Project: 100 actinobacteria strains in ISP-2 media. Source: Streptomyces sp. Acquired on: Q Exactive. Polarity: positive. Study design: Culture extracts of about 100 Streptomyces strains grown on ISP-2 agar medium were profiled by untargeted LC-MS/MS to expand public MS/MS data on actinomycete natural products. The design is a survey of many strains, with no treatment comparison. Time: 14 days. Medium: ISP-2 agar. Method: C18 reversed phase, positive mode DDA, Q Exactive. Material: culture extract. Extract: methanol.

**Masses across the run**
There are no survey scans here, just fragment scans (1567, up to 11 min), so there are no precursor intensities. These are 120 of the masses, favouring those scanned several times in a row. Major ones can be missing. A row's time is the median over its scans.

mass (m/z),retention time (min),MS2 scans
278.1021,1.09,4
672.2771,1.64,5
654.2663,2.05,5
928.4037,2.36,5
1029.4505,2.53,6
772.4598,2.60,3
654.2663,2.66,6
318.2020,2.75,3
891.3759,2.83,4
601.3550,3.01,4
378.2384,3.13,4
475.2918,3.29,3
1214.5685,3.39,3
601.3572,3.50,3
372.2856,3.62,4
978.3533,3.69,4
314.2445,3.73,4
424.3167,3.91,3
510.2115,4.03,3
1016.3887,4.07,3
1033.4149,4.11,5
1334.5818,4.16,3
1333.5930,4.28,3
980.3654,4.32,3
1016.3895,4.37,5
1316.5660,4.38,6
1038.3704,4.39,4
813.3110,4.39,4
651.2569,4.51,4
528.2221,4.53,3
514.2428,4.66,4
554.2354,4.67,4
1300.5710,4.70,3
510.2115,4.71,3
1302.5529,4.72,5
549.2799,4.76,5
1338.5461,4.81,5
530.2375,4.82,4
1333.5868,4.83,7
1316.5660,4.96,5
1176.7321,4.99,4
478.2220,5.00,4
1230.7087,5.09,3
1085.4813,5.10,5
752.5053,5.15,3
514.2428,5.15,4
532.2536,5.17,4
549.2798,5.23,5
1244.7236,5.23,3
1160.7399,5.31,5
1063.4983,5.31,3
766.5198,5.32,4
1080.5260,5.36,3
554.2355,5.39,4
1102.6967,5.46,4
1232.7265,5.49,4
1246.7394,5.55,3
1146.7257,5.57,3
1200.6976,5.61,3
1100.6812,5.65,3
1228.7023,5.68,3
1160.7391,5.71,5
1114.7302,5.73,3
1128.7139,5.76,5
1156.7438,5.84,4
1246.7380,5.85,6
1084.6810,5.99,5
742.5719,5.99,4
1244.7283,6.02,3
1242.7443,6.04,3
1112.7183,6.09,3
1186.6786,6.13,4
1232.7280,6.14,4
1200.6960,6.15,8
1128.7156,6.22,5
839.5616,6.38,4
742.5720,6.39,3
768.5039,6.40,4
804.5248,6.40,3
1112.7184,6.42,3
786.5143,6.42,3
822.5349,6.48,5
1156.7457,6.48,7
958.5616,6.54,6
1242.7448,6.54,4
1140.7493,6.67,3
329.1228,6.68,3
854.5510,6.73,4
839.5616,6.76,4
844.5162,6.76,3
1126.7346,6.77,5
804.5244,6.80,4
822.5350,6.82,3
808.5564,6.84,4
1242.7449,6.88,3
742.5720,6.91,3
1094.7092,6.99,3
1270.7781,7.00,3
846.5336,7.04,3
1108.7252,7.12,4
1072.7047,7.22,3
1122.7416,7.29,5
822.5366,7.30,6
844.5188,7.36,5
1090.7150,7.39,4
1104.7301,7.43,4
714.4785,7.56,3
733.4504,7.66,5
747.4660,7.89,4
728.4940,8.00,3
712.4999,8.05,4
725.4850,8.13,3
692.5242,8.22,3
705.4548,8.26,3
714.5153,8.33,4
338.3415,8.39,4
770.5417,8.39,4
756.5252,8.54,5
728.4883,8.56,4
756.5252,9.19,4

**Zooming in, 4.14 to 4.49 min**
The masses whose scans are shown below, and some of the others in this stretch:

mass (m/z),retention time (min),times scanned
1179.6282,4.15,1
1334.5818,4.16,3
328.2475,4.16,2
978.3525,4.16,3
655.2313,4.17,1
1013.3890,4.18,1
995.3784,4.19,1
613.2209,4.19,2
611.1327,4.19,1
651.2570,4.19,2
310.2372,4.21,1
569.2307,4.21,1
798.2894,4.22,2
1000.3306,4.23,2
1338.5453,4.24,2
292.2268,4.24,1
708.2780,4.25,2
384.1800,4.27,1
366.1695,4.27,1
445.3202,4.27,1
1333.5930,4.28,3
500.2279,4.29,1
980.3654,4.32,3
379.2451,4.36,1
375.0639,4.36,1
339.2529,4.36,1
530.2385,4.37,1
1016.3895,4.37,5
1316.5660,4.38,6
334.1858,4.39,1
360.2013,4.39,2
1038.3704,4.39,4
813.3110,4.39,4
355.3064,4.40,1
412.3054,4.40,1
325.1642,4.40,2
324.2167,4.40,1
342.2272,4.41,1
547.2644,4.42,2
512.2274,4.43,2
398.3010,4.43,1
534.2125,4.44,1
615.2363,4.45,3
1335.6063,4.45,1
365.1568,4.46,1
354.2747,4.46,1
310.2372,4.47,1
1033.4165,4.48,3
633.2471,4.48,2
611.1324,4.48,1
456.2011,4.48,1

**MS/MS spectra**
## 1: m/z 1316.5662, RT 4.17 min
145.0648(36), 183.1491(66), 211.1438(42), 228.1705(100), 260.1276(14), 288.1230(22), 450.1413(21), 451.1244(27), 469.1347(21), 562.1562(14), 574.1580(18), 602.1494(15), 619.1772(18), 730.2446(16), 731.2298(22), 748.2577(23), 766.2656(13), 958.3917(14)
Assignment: Tentatively CC(C)CC1NC(=O)C2CCCN2C(=O)C(C(O)C(C)C)NC(=O)CNC(=O)C(C(C)O)NC(=O)C2NC(=O)C(NC(=O)C=Cc3cccc(C(O)C(C)O)c3)C(C)OC(=O)C(CC(N)=O)NC(=O)C(NC(=O)C(O)NC1=O)C(O)c1ccc(O)c(c1)Oc1ccc2cc1 or a related isomer (C62H81N11O21, [M+H]+).
Peak assignments: 288.1230: C16H18NO4+ | 260.1276: C15H18NO3+ | 228.1705: C11H22N3O2+ | 211.1438: C11H19N2O2+ | 183.1491: C10H19N2O+ | 145.0648: C10H9O+

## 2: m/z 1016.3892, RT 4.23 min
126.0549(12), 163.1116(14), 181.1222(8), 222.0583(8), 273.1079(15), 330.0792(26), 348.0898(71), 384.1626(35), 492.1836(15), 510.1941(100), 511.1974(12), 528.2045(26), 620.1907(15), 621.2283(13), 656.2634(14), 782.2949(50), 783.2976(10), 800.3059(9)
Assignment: By mass alone: 163.1116 C11H15O+, 126.0549 C6H8NO2+. No confident formula. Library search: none.

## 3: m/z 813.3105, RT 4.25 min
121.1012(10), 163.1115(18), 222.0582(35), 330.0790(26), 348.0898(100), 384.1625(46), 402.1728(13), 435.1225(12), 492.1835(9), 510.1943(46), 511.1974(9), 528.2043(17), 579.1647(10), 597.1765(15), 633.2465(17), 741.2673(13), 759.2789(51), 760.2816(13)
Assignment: Neutral losses: 3 H2O to 759.2789, C6H12O6 to 633.2465. By mass alone: 163.1115 C11H15O+, 121.1012 C9H13+. No confident formula. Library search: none.

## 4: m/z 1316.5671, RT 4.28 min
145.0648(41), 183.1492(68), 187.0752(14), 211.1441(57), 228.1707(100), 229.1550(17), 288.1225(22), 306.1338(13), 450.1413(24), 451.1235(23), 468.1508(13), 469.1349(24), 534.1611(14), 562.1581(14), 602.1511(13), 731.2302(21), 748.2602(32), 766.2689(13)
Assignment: Tentatively CC(C)CC1NC(=O)C2CCCN2C(=O)C(C(O)C(C)C)NC(=O)CNC(=O)C(C(C)O)NC(=O)C2NC(=O)C(NC(=O)C=Cc3cccc(C(O)C(C)O)c3)C(C)OC(=O)C(CC(N)=O)NC(=O)C(NC(=O)C(O)NC1=O)C(O)c1ccc(O)c(c1)Oc1ccc2cc1 or a related isomer (C62H81N11O21, [M+H]+).
Peak assignments: 288.1225: C16H18NO4+ | 229.1550: C11H21N2O3+ | 228.1707: C11H22N3O2+ | 211.1441: C11H19N2O2+ | 187.0752: C12H11O2+ | 183.1492: C10H19N2O+ | 145.0648: C10H9O+

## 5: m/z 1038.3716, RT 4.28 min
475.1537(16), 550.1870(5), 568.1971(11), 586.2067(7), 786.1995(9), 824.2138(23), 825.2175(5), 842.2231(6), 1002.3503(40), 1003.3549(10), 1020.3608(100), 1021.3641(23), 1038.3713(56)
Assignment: Neutral losses: H2O to 1020.3608, 2 H2O to 1002.3503. No confident formula. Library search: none.

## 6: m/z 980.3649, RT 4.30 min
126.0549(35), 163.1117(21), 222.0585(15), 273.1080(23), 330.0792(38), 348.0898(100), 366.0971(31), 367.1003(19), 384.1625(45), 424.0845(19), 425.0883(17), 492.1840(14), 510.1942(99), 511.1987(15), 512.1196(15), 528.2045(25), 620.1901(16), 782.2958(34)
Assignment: By mass alone: 163.1117 C11H15O+, 126.0549 C6H8NO2+. No confident formula. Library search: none.

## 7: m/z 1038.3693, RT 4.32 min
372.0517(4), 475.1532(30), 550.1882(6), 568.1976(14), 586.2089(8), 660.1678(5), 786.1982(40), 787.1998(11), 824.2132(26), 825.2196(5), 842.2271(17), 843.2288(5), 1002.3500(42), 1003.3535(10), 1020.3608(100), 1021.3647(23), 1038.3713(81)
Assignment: Neutral losses: H2O to 1020.3608, 2 H2O to 1002.3500. No confident formula. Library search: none.

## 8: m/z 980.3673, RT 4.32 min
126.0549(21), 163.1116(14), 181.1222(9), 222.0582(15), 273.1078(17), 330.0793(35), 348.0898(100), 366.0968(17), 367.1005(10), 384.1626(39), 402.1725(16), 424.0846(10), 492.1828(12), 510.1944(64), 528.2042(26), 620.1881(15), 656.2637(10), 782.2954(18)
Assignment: By mass alone: 163.1116 C11H15O+, 126.0549 C6H8NO2+. No confident formula. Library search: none.

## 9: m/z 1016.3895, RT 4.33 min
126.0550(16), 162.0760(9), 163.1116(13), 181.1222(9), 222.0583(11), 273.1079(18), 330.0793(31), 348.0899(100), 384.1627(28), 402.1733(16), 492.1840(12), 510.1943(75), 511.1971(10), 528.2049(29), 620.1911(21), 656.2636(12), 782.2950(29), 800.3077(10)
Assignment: By mass alone: 163.1116 C11H15O+, 162.0760 C6H12NO4+, 126.0550 C6H8NO2+. No confident formula. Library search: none.

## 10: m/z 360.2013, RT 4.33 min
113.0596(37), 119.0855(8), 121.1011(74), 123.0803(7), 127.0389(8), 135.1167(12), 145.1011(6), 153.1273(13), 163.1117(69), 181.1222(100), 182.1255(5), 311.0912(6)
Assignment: Likely formula C17H26O7 ([M+NH4]+, ion C17H30NO7+).
Peak assignments: 181.1222: C11H17O2+ loss of C6H13NO5 | 163.1117: C11H15O+ loss of C6H15NO6 | 153.1273: C10H17O+ | 145.1011: C11H13+ | 135.1167: C10H15+ | 127.0389: C6H7O3+ | 123.0803: C8H11O+ | 121.1011: C9H13+ | 119.0855: C9H11+ | 113.0596: C6H9O2+

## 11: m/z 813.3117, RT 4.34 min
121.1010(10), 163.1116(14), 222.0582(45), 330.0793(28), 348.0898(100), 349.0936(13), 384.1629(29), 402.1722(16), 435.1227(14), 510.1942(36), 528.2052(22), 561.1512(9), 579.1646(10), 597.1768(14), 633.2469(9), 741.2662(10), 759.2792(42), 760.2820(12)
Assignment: Neutral losses: 3 H2O to 759.2792. By mass alone: 163.1116 C11H15O+, 121.1010 C9H13+. No confident formula. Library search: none.

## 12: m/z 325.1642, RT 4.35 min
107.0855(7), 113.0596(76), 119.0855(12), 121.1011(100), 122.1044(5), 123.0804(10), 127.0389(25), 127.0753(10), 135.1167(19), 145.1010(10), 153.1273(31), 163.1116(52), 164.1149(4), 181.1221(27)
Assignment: Appears at about the same time as scan 10, and together they fit one molecule, C17H26O7, as [M+NH4]+ there and [M+H-H2O]+ here. So this ion is probably C17H25O6+.
Peak assignments: 181.1221: C11H17O2+ loss of C6H8O4 | 163.1116: C11H15O+ loss of C6H10O5 | 153.1273: C10H17O+ loss of C7H8O5 | 145.1010: C11H13+ loss of C6H12O6 | 135.1167: C10H15+ loss of C7H10O6 | 127.0753: C7H11O2+ loss of C10H14O4 | 127.0389: C6H7O3+ loss of C11H18O3 | 123.0804: C8H11O+ | 121.1011: C9H13+ | 119.0855: C9H11+ | 113.0596: C6H9O2+ | 107.0855: C8H11+

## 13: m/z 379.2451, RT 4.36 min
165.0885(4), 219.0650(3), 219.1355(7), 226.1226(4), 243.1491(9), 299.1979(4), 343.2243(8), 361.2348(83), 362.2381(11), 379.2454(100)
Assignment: Tentative composition C20H36NaO5+. This ion alone may not settle the call.
Peak assignments: 379.2454: precursor | 361.2348: C20H34NaO4+ loss of H2O | 219.1355: C12H20NaO2+ loss of C8H16O3 | 165.0885: C8H14NaO2+

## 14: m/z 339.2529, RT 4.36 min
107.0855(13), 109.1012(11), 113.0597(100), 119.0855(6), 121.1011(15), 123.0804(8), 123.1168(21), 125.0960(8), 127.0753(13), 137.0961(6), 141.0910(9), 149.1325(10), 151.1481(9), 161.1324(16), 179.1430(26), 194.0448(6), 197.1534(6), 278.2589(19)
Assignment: Likely formula C20H34O4 ([M+H]+, ion C20H35O4+).
Peak assignments: 197.1534: C12H21O2+ loss of C8H14O2 | 179.1430: C12H19O+ loss of C8H16O3 | 161.1324: C12H17+ loss of C8H18O4 | 151.1481: C11H19+ loss of C9H16O4 | 149.1325: C11H17+ loss of C9H18O4 | 141.0910: C8H13O2+ loss of C12H22O2 | 137.0961: C9H13O+ | 127.0753: C7H11O2+ | 125.0960: C8H13O+ | 123.1168: C9H15+ | 123.0804: C8H11O+ | 121.1011: C9H13+ | 119.0855: C9H11+ | 113.0597: C6H9O2+ | 109.1012: C8H13+ | 107.0855: C8H11+

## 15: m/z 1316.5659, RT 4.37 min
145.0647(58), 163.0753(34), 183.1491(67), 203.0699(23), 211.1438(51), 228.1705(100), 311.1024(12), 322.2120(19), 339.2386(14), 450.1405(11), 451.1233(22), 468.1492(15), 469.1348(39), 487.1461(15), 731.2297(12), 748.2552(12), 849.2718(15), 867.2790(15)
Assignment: Likely formula C62H81N11O21 ([M+H]+, ion C62H82N11O21+).
Peak assignments: 322.2120: C17H28N3O3+ | 228.1705: C11H22N3O2+ | 211.1438: C11H19N2O2+ | 203.0699: C12H11O3+ | 183.1491: C10H19N2O+ | 163.0753: C10H11O2+ | 145.0647: C10H9O+

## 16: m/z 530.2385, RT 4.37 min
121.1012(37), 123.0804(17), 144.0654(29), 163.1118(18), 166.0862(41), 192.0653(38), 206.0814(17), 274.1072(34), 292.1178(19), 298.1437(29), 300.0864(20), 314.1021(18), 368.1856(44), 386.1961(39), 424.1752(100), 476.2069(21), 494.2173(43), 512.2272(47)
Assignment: Tentative composition C28H36NO9+.
Peak assignments: 512.2272: C28H34NO8+ loss of H2O | 494.2173: C28H32NO7+ loss of 2 H2O | 476.2069: C28H30NO6+ loss of 3 H2O | 424.1752: C24H26NO6+ loss of C4H10O3 | 386.1961: C22H28NO5+ loss of C6H8O4 | 368.1856: C22H26NO4+ loss of C6H10O5 | 314.1021: C17H16NO5+ | 300.0864: C16H14NO5+ | 298.1437: C18H20NO3+ | 292.1178: C15H18NO5+ | 274.1072: C15H16NO4+ | 206.0814: C11H12NO3+ | 192.0653: C10H10NO3+ | 166.0862: C9H12NO2+ | 163.1118: C11H15O+ | 144.0654: C6H10NO3+ | 123.0804: C8H11O+ | 121.1012: C9H13+

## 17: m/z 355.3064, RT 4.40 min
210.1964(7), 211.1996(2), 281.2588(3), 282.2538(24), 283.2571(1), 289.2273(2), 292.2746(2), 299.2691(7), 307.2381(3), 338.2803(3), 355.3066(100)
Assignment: Likely formula C19H38N4O2 ([M+H]+, ion C19H39N4O2+).
Peak assignments: 355.3066: precursor | 338.2803: C19H36N3O2+ loss of NH3 | 299.2691: C17H35N2O2+ loss of C2H4N2 | 292.2746: C18H34N3+ loss of CH5NO2 | 282.2538: C16H32N3O+ loss of C3H7NO | 281.2588: C17H33N2O+ loss of C2H6N2O | 210.1964: C12H24N3+ loss of C7H15NO2

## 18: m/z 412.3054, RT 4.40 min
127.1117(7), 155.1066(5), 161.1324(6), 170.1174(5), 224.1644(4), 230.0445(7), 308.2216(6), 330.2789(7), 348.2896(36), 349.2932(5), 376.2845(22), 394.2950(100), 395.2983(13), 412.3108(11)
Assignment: Likely formula C23H41NO5 ([M+H]+, ion C23H42NO5+).
Peak assignments: 394.2950: C23H40NO4+ loss of H2O | 376.2845: C23H38NO3+ loss of 2 H2O | 348.2896: C22H38NO2+ loss of CH2O2 + H2O | 330.2789: C22H36NO+ | 308.2216: C18H30NO3+ loss of C5H12O2 | 224.1644: C13H22NO2+ loss of C10H20O3 | 170.1174: C9H16NO2+ | 161.1324: C12H17+ | 155.1066: C9H15O2+ | 127.1117: C8H15O+

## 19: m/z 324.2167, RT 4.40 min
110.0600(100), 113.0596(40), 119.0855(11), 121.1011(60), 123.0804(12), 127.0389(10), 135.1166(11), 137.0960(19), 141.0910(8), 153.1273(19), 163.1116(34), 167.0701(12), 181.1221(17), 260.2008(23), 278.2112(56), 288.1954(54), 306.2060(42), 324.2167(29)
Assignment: The ion is C18H30NO4+.
Peak assignments: 324.2167: precursor | 306.2060: C18H28NO3+ loss of H2O | 288.1954: C18H26NO2+ loss of 2 H2O | 278.2112: C17H28NO2+ loss of CH2O2 | 260.2008: C17H26NO+ loss of CH2O2 + H2O | 181.1221: C11H17O2+ loss of C7H13NO2 | 167.0701: C9H11O3+ loss of C9H19NO | 163.1116: C11H15O+ loss of C7H15NO3 | 153.1273: C10H17O+ loss of C8H13NO3 | 141.0910: C8H13O2+ loss of C10H17NO2 | 137.0960: C9H13O+ loss of C9H17NO3 | 135.1166: C10H15+ loss of C8H15NO4 | 127.0389: C6H7O3+ loss of C12H23NO | 123.0804: C8H11O+ | 121.1011: C9H13+ | 119.0855: C9H11+ | 113.0596: C6H9O2+ | 110.0600: C6H8NO+

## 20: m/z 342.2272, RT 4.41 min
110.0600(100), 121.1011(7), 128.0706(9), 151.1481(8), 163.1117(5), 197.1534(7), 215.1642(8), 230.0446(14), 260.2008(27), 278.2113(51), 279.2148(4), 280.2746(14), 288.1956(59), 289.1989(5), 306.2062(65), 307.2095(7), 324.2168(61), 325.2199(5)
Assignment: Likely formula C18H31NO5 ([M+H]+, ion C18H32NO5+).
Peak assignments: 324.2168: C18H30NO4+ loss of H2O | 306.2062: C18H28NO3+ loss of 2 H2O | 288.1956: C18H26NO2+ loss of 3 H2O | 278.2113: C17H28NO2+ loss of CH2O2 + H2O | 260.2008: C17H26NO+ | 215.1642: C12H23O3+ loss of C6H9NO2 | 197.1534: C12H21O2+ loss of C6H11NO3 | 163.1117: C11H15O+ loss of C7H17NO4 | 151.1481: C11H19+ loss of C7H13NO5 | 128.0706: C6H10NO2+ | 121.1011: C9H13+ | 110.0600: C6H8NO+

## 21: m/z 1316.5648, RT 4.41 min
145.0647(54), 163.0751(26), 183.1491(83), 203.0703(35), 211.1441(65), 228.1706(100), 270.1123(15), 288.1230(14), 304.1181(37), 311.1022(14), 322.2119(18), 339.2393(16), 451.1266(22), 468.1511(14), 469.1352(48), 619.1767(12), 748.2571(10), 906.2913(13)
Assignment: Likely formula C62H81N11O21 ([M+H]+, ion C62H82N11O21+).
Peak assignments: 339.2393: C17H31N4O3+ | 322.2119: C17H28N3O3+ | 288.1230: C16H18NO4+ | 270.1123: C16H16NO3+ | 228.1706: C11H22N3O2+ | 211.1441: C11H19N2O2+ | 203.0703: C12H11O3+ | 183.1491: C10H19N2O+ | 163.0751: C10H11O2+ | 145.0647: C10H9O+

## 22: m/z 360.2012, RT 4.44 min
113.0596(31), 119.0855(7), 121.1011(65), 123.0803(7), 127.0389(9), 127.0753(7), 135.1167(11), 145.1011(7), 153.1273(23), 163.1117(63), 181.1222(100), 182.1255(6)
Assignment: Likely formula C17H26O7 ([M+NH4]+, ion C17H30NO7+).
Peak assignments: 181.1222: C11H17O2+ loss of C6H13NO5 | 163.1117: C11H15O+ loss of C6H15NO6 | 153.1273: C10H17O+ | 145.1011: C11H13+ | 135.1167: C10H15+ | 127.0753: C7H11O2+ | 127.0389: C6H7O3+ | 123.0803: C8H11O+ | 121.1011: C9H13+ | 119.0855: C9H11+ | 113.0596: C6H9O2+

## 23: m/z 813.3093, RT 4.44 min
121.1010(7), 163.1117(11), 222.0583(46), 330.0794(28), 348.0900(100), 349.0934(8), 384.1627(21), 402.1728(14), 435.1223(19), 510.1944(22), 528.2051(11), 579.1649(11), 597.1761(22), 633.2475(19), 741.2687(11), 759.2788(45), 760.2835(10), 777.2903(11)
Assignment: Neutral losses: 3 H2O to 759.2788, C6H12O6 to 633.2475. By mass alone: 163.1117 C11H15O+, 121.1010 C9H13+. No confident formula. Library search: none.

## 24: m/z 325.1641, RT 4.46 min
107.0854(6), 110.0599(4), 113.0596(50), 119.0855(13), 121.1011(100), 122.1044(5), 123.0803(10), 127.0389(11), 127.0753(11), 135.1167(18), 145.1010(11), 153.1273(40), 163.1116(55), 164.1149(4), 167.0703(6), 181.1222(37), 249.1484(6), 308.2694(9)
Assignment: Comes out with scan 10, and together they fit one molecule, C17H26O7, as [M+NH4]+ there and [M+H-H2O]+ here. That would make the ion C17H25O6+.
Peak assignments: 249.1484: C15H21O3+ loss of C2H4O3 | 181.1222: C11H17O2+ loss of C6H8O4 | 167.0703: C9H11O3+ loss of C8H14O3 | 163.1116: C11H15O+ loss of C6H10O5 | 153.1273: C10H17O+ loss of C7H8O5 | 145.1010: C11H13+ loss of C6H12O6 | 135.1167: C10H15+ loss of C7H10O6 | 127.0753: C7H11O2+ loss of C10H14O4 | 127.0389: C6H7O3+ loss of C11H18O3 | 123.0803: C8H11O+ | 121.1011: C9H13+ | 119.0855: C9H11+ | 113.0596: C6H9O2+ | 107.0854: C8H11+

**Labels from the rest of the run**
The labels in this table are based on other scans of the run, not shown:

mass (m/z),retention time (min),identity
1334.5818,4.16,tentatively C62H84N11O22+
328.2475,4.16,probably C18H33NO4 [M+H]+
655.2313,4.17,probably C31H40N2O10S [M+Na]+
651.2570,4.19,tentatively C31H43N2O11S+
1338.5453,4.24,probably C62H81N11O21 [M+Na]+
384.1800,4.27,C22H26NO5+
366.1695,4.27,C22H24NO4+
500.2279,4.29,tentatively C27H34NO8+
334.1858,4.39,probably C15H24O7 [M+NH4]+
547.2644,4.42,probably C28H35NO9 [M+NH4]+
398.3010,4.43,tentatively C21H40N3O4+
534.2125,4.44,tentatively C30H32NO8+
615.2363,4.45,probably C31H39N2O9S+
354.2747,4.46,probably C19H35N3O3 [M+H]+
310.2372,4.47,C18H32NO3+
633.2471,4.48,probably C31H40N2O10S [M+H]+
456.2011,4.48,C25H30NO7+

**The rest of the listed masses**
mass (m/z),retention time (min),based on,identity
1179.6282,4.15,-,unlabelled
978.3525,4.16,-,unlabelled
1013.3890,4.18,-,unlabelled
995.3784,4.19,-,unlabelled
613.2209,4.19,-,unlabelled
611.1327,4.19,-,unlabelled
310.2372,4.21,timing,probably [M+H-H2O]+ of the molecule that gives 328.2475 (C18H33NO4)
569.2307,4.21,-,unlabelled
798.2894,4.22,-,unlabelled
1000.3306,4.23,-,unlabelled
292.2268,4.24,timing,probably [M+H-2H2O]+ of the molecule that gives 328.2475 (C18H33NO4)
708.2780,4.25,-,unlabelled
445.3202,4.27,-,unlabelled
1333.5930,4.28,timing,probably [M+NH4]+ of the molecule that gives 1338.5453 (C62H81N11O21)
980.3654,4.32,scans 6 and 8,unlabelled
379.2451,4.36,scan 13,tentatively C20H36NaO5+
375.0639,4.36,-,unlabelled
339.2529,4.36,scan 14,probably C20H34O4 [M+H]+
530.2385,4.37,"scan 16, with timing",probably [M+H]+ of the molecule that gives 547.2644 (C28H35NO9)
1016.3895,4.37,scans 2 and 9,unlabelled
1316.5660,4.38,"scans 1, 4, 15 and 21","tentatively CC(C)CC1NC(=O)C2CCCN2C(=O)C(C(O)C(C)C)NC(=O)CNC(=O)C(C(C)O)NC(=O)C2NC(=O)C(NC(=O)C=Cc3cccc(C(O)C(C)O)c3)C(C)OC(=O)C(CC(N)=O)NC(=O)C(NC(=O)C(O)NC1=O)C(O)c1ccc(O)c(c1)Oc1ccc2cc1 or an isomer, C62H81N11O21 [M+H]+"
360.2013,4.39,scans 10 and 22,probably C17H26O7 [M+NH4]+
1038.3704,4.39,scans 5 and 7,unlabelled
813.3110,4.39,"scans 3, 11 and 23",unlabelled
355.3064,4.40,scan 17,probably C19H38N4O2 [M+H]+
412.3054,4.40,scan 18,probably C23H41NO5 [M+H]+
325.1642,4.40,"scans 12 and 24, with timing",probably [M+H-H2O]+ of the molecule that gives 360.2013 (C17H26O7)
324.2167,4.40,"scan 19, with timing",probably [M+H-H2O]+ of the molecule that gives 342.2272 (C18H31NO5)
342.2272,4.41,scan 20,probably C18H31NO5 [M+H]+
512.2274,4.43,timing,probably [M+H-H2O]+ of the molecule that gives 547.2644 (C28H35NO9)
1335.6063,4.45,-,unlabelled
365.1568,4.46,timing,probably [M+Na]+ of the molecule that gives 360.2013 (C17H26O7)
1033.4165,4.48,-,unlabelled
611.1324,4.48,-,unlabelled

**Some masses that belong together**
- At 4.16 min, 3 masses probably come from one molecule, C18H33NO4: 328.2475 [M+H]+, 310.2372 [M+H-H2O]+ and 292.2268 [M+H-2H2O]+.
- At 4.24 min, 2 masses probably come from one molecule, C62H81N11O21: 1338.5453 [M+Na]+ and 1333.5930 [M+NH4]+.
- At 4.39 min, 3 masses probably come from one molecule, C17H26O7: 360.2013 [M+NH4]+, 365.1568 [M+Na]+ and 325.1642 [M+H-H2O]+.
- At 4.41 min, 2 masses probably come from one molecule, C18H31NO5: 342.2272 [M+H]+ and 324.2167 [M+H-H2O]+.
- At 4.42 min, 3 masses probably come from one molecule, C28H35NO9: 547.2644 [M+NH4]+, 530.2385 [M+H]+ and 512.2274 [M+H-H2O]+.